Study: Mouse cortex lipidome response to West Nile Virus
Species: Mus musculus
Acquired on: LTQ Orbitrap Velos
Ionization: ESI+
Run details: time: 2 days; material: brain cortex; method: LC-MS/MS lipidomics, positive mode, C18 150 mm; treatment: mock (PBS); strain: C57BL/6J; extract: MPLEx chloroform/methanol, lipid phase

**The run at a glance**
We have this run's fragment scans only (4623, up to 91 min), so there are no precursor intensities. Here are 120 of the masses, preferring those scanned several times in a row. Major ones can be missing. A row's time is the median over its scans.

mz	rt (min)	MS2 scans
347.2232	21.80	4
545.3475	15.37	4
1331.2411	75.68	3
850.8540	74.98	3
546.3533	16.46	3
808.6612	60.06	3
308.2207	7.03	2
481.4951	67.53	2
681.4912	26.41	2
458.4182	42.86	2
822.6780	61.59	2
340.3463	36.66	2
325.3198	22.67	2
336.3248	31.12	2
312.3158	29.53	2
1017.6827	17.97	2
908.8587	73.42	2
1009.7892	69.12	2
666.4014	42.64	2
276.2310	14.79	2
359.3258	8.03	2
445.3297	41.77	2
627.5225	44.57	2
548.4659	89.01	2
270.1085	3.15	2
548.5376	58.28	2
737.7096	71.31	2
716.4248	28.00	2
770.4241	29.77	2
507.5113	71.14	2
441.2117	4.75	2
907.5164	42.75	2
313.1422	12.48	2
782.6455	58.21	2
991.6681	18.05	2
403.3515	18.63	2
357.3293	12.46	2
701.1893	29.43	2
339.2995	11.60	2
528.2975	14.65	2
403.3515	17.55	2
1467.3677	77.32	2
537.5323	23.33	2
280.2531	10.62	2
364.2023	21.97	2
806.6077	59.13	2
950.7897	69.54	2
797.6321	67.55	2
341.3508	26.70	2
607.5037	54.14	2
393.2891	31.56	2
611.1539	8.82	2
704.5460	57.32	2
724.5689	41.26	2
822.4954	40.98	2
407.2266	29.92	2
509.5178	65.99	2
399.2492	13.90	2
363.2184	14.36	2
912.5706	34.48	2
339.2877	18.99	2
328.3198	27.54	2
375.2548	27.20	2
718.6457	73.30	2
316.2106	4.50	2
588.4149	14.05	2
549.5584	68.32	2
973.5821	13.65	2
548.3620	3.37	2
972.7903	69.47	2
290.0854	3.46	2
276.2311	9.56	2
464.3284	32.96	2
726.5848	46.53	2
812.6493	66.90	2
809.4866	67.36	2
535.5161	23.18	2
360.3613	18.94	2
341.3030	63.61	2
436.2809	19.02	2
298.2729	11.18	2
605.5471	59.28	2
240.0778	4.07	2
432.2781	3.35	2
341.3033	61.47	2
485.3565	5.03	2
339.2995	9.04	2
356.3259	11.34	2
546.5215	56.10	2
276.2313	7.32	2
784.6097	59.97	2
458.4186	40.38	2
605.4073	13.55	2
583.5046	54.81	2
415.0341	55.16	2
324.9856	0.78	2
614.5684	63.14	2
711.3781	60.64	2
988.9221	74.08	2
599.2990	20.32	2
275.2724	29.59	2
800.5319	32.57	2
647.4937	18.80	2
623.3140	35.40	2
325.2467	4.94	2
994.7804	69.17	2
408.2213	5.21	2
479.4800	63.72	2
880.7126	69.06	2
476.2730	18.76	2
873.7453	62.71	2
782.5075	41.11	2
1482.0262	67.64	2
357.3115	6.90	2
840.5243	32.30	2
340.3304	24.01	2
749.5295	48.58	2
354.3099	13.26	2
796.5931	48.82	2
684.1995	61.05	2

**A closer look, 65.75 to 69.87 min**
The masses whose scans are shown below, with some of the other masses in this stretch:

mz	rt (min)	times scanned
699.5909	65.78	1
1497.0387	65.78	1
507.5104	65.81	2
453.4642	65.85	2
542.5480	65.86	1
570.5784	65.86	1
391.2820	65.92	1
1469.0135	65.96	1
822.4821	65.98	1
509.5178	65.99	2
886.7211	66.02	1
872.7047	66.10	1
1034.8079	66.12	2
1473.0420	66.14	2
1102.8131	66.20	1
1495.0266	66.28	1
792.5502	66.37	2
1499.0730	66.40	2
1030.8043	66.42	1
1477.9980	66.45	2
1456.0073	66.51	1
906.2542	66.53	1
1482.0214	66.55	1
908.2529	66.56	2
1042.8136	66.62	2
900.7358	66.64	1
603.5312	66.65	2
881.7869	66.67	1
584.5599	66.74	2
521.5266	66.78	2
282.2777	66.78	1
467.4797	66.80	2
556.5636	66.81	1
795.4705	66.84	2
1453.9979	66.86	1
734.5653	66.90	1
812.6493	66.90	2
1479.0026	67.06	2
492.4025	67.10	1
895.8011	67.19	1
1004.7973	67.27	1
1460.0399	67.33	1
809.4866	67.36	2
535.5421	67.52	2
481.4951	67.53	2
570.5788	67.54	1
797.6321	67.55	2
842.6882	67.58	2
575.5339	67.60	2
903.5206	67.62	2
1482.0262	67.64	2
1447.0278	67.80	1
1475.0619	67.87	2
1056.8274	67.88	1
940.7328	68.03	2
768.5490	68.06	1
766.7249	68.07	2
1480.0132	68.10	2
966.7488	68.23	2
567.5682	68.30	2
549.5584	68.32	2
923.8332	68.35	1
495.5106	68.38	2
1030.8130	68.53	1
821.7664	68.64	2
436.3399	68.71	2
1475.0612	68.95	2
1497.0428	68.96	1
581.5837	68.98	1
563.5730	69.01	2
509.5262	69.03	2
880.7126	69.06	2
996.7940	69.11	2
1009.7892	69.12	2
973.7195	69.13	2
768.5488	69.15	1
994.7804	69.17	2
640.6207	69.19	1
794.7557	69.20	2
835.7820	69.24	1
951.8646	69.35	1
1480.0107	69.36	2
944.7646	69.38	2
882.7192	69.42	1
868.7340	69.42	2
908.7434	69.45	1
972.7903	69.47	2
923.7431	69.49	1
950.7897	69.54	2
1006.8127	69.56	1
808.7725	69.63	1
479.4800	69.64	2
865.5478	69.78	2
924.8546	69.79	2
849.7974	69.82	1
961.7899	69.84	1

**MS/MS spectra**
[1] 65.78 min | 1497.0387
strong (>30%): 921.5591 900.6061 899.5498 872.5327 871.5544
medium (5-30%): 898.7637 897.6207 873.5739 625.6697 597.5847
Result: Tentative composition C83H152NO17P2+. This scan alone may not settle the call. Some main peaks are unassigned, so the spectrum may be mixed.

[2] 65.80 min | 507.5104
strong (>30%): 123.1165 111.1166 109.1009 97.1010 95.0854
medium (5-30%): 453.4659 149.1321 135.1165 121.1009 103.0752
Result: Tentative composition C34H67O2+. Estimated probability 0.52.
Peaks:
- m/z 95.0854 C7H11+
- m/z 97.1010 C7H13+
- m/z 103.0752 C5H11O2+
- m/z 109.1009 C8H13+
- m/z 111.1166 C8H15+
- m/z 121.1009 C9H13+
- m/z 123.1165 C9H15+
- m/z 135.1165 C10H15+
- m/z 149.1321 C11H17+
- m/z 453.4659 C30H61O2+ loss of C4H6

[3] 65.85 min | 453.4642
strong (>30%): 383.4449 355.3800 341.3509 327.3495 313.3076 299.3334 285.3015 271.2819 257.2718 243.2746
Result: Tentative composition C30H61O2+. Some main peaks are unassigned, so the spectrum may be mixed.

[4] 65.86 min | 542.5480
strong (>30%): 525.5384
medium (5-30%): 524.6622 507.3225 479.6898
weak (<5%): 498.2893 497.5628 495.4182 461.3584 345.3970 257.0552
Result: Tentative composition C34H72NO3+. This scan alone may not settle the call. Some main peaks are unassigned, so the spectrum may be mixed.

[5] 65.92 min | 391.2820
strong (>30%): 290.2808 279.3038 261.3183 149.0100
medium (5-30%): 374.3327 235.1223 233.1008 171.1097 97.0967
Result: Tentative composition C24H39O4+. This scan alone may not settle the call.

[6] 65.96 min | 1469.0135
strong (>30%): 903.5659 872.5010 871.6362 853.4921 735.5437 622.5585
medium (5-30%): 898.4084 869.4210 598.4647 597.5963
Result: Tentative composition C81H148NO17P2+. Some main peaks are unassigned, so the spectrum may be mixed.

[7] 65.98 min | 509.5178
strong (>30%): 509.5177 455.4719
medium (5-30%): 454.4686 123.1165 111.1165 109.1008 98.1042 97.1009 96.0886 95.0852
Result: Fragments with one fitting formula: 123.1165 C9H15+, 111.1165 C8H15+, 109.1008 C8H13+, 97.1009 C7H13+, 95.0852 C7H11+. Formula: undetermined. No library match.

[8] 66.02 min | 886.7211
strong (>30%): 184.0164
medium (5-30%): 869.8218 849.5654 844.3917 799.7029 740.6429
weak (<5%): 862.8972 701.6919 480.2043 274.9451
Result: A weak lead: PC 43:1, C51H100NO8P, [M+H]+. This scan alone may not settle the call. Estimated probability 0.66.
Peaks:
- m/z 184.0164 C7H7NO3P+
- m/z 701.6919 C44H94O3P+

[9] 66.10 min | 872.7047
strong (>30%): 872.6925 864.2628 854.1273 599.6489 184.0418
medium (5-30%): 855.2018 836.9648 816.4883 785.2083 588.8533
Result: Tentative composition C50H99NO8P+. This scan alone may not settle the call.

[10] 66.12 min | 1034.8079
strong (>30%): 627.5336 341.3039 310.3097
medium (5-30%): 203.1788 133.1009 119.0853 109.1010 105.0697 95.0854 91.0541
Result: Fragments with one fitting formula: 133.1009 C10H13+, 119.0853 C9H11+, 109.1010 C8H13+, 105.0697 C8H9+, 95.0854 C7H11+, 91.0541 C7H7+. Formula: undetermined. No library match.

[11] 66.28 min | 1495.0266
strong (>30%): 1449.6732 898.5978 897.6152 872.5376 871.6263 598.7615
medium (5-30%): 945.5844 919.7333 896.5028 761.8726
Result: Tentative composition C83H150NO17P2+. Some main peaks are unassigned, so the spectrum may be mixed.

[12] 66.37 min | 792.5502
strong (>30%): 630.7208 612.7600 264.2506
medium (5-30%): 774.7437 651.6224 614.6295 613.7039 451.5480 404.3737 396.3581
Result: Tentative composition C45H79NO8P+. Some main peaks are unassigned, so the spectrum may be mixed.

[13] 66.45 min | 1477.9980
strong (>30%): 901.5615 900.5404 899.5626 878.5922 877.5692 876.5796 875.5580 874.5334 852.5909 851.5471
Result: Tentative composition C81H148NaO17P2+. This scan alone may not settle the call. Some main peaks are unassigned, so the spectrum may be mixed.

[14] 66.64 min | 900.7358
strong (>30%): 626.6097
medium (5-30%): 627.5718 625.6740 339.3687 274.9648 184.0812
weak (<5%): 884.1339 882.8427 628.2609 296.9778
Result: A weak lead: PC 44:1, C52H102NO8P, [M+H]+. This scan alone may not settle the call. Estimated probability 0.69.
Peaks:
- m/z 626.6097 C39H80NO4+

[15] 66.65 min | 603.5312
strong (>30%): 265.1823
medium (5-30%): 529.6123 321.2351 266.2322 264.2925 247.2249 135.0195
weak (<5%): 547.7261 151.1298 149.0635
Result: Composition C39H71O4+; not identified further. This scan alone may not settle the call.

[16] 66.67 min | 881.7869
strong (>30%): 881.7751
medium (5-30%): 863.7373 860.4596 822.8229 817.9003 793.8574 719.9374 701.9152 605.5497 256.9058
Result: Tentative composition C53H105N2O7+. Another ion of the same compound would help confirm this.

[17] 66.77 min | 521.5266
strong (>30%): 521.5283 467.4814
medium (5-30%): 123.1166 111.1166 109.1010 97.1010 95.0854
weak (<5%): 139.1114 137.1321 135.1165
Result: Likely inorganic or metal-containing ion. This scan alone may not settle the call. Estimated probability 0.78.

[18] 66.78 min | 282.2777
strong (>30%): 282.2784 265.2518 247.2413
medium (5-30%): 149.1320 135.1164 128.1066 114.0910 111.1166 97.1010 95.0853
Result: A weak lead: FA 18:1 amide, C18H35NO, [M+H]+. Estimated probability 0.53.
Peaks:
- m/z 95.0853 C7H11+
- m/z 97.1010 C7H13+
- m/z 111.1166 C8H15+
- m/z 114.0910 C6H12NO+
- m/z 128.1066 C7H14NO+
- m/z 135.1164 C10H15+
- m/z 149.1320 C11H17+
- m/z 247.2413 C18H31+ loss of H2O + NH3
- m/z 265.2518 C18H33O+ loss of NH3
- m/z 282.2784 precursor

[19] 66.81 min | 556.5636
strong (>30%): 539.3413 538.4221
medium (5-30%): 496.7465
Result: Tentative composition C35H74NO3+.

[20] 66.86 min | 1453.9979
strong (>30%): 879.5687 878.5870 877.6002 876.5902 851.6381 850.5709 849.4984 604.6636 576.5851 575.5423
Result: Tentative composition C79H146NaO17P2+. The selected precursor is its M+2 isotope peak.

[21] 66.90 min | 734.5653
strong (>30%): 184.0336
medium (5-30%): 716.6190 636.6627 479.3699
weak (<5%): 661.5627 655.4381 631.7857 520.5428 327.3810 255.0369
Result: Tentative composition C40H81NO8P+.

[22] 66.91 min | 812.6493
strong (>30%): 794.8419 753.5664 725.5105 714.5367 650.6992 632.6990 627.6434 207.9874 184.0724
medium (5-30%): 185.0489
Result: Tentative composition C47H91NO7P+.

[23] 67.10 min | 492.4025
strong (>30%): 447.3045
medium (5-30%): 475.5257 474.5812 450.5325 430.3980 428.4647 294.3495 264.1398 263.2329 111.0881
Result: Tentative composition C30H54NO4+. This scan alone may not settle the call.

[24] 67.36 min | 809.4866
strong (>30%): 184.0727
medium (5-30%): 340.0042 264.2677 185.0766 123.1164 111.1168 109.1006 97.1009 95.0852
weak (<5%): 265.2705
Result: Fragments with one fitting formula: 123.1164 C9H15+, 111.1168 C8H15+, 109.1006 C8H13+, 97.1009 C7H13+, 95.0852 C7H11+. Formula: undetermined. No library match.

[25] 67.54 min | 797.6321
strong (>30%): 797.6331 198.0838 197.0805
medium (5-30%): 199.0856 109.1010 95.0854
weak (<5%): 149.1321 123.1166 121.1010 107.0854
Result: Fragments with one fitting formula: 109.1010 C8H13+, 95.0854 C7H11+. Formula: undetermined. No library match.

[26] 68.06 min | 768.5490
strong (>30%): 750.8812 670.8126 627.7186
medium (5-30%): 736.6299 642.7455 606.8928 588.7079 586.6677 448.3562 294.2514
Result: Tentative composition C43H79NO8P+. This scan alone may not settle the call.

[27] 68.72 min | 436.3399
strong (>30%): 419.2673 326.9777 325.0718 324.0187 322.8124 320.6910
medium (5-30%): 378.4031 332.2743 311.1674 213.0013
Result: Tentative composition C26H46NO4+.

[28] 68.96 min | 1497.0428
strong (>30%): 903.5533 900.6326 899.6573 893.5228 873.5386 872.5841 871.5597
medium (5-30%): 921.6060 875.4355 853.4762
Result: Tentative composition C81H153NNaO17P2+. Another ion of the same compound would help confirm this. Some main peaks are unassigned, so the spectrum may be mixed.

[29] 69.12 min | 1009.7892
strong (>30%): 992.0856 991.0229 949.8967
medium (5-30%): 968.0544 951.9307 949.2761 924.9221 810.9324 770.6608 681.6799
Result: Tentative composition C65H105N2O6+. Another ion of the same compound would help confirm this.

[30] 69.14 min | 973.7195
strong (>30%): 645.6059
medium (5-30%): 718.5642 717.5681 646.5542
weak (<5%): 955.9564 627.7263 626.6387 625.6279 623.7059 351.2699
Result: Tentative composition C63H98NaO6+. This scan alone may not settle the call.

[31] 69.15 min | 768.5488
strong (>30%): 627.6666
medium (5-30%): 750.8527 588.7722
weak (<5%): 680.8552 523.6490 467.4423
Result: Tentative composition C43H79NO8P+. This scan alone may not settle the call. Some main peaks are unassigned, so the spectrum may be mixed.

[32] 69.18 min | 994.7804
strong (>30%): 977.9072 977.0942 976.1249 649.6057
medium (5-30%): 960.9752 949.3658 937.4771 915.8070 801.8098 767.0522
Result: Composition C65H104NO6+; not identified further. This scan alone may not settle the call.

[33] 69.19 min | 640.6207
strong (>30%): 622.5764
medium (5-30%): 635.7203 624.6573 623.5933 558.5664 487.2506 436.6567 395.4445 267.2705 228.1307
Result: Tentative composition C40H82NO4+. Some main peaks are unassigned, so the spectrum may be mixed.

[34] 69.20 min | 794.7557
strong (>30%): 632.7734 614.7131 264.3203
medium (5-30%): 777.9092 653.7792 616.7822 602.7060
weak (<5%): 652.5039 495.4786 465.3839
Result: Tentative composition C50H100NO5+.

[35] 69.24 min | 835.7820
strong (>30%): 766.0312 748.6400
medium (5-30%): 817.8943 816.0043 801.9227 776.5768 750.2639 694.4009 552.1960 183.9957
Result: Tentative composition C52H103N2O5+. Another ion of the same compound would help confirm this.

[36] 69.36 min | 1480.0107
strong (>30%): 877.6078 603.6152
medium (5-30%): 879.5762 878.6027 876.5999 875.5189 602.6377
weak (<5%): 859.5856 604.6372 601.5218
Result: Tentative composition C81H150NaO17P2+. This scan alone may not settle the call. Some main peaks are unassigned, so the spectrum may be mixed.

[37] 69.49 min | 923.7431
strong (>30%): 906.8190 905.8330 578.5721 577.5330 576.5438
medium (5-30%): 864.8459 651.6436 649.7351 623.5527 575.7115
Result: Tentative composition C57H104KO6+.

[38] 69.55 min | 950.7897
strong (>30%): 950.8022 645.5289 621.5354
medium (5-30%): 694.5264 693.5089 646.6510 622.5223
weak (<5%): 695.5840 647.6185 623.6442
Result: Tentative composition C57H109NO7P+. Estimated probability 0.55.
Peaks:
- m/z 621.5354 C39H74O3P+
- m/z 646.6510 C43H84NO2+
- m/z 693.5089 C40H72NO6P+•
- m/z 694.5264 C41H75O6P+•
- m/z 950.8022 precursor

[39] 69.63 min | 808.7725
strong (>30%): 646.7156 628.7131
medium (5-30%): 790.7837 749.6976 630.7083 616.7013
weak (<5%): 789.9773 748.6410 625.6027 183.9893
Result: Tentative composition C51H102NO5+. This scan alone may not settle the call.

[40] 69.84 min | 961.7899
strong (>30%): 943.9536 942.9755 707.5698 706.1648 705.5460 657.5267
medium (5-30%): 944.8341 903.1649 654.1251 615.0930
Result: Tentative composition C54H110N2O9P+.

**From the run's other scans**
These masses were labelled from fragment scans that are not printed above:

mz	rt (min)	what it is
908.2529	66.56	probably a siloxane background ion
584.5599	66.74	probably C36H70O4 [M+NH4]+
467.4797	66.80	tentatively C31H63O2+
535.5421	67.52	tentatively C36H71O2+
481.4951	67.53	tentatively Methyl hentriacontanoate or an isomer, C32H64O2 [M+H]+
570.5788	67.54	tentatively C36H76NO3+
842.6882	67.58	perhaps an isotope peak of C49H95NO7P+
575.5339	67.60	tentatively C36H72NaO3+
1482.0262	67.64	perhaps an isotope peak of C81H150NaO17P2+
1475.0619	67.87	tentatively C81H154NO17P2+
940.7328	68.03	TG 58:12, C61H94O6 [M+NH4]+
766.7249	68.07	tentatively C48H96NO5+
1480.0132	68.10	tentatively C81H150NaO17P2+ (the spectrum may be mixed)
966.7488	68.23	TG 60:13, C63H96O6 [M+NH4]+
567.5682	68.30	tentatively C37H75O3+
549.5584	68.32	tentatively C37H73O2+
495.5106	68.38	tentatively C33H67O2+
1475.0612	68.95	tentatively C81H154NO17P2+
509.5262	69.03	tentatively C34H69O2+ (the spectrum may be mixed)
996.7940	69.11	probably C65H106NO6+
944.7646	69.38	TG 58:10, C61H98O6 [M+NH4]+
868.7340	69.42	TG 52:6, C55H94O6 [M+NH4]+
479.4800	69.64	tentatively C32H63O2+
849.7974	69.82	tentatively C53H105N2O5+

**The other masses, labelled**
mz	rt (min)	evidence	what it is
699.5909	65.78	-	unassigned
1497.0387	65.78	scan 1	tentatively C83H152NO17P2+ (the spectrum may be mixed)
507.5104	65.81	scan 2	tentatively C34H67O2+
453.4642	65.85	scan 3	tentatively C30H61O2+ (the spectrum may be mixed)
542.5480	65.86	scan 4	tentatively C34H72NO3+ (the spectrum may be mixed)
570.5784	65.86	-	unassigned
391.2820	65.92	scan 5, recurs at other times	tentatively C24H39O4+ (perhaps background, or a peak's tail)
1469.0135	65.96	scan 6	tentatively C81H148NO17P2+ (the spectrum may be mixed)
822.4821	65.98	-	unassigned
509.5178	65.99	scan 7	unassigned
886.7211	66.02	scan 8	tentatively PC 43:1, C51H100NO8P [M+H]+
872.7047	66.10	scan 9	tentatively C50H99NO8P+
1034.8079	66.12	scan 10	unassigned
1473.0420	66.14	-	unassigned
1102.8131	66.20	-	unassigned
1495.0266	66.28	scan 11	tentatively C83H150NO17P2+ (the spectrum may be mixed)
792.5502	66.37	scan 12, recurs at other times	tentatively C45H79NO8P+ (the spectrum may be mixed) (perhaps background, or a peak's tail)
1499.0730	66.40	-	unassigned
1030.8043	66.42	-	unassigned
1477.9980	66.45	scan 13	tentatively C81H148NaO17P2+ (the spectrum may be mixed)
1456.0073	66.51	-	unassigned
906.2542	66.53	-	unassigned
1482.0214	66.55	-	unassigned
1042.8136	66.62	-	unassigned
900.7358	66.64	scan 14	tentatively PC 44:1, C52H102NO8P [M+H]+
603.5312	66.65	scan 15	probably C39H71O4+
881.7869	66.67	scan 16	tentatively C53H105N2O7+
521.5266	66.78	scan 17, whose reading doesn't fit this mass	unassigned
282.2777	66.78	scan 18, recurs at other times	tentatively FA 18:1 amide, C18H35NO [M+H]+, usually a lab contaminant (perhaps background, or a peak's tail)
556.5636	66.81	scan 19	tentatively C35H74NO3+
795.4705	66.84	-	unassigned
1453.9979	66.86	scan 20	perhaps an isotope peak of C79H146NaO17P2+
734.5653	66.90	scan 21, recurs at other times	tentatively C40H81NO8P+ (perhaps background, or a peak's tail)
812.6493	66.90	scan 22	tentatively C47H91NO7P+
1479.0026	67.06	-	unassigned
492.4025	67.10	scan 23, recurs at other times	tentatively C30H54NO4+ (perhaps background, or a peak's tail)
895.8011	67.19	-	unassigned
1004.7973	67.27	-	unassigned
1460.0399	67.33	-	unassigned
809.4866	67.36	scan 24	unassigned
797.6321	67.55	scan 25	unassigned
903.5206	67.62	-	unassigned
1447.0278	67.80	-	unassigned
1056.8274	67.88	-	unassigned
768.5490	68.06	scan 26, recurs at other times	tentatively C43H79NO8P+ (perhaps background, or a peak's tail)
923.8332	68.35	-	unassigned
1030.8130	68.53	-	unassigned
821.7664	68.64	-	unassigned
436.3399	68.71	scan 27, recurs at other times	tentatively C26H46NO4+ (perhaps background, or a peak's tail)
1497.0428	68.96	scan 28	tentatively C81H153NNaO17P2+ (the spectrum may be mixed)
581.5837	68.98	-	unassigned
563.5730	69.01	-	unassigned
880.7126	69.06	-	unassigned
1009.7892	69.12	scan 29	tentatively C65H105N2O6+
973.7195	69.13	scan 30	tentatively C63H98NaO6+
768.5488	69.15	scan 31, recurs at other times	tentatively C43H79NO8P+ (the spectrum may be mixed) (perhaps background, or a peak's tail)
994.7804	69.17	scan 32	probably C65H104NO6+
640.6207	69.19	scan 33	tentatively C40H82NO4+ (the spectrum may be mixed)
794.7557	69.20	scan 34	tentatively C50H100NO5+
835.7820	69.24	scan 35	tentatively C52H103N2O5+
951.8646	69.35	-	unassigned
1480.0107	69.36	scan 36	tentatively C81H150NaO17P2+ (the spectrum may be mixed)
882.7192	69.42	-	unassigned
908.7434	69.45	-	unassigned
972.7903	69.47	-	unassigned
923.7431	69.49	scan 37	tentatively C57H104KO6+
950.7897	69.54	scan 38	tentatively C57H109NO7P+
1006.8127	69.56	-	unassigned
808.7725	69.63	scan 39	tentatively C51H102NO5+
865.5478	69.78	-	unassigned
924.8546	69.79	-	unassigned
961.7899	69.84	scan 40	tentatively C54H110N2O9P+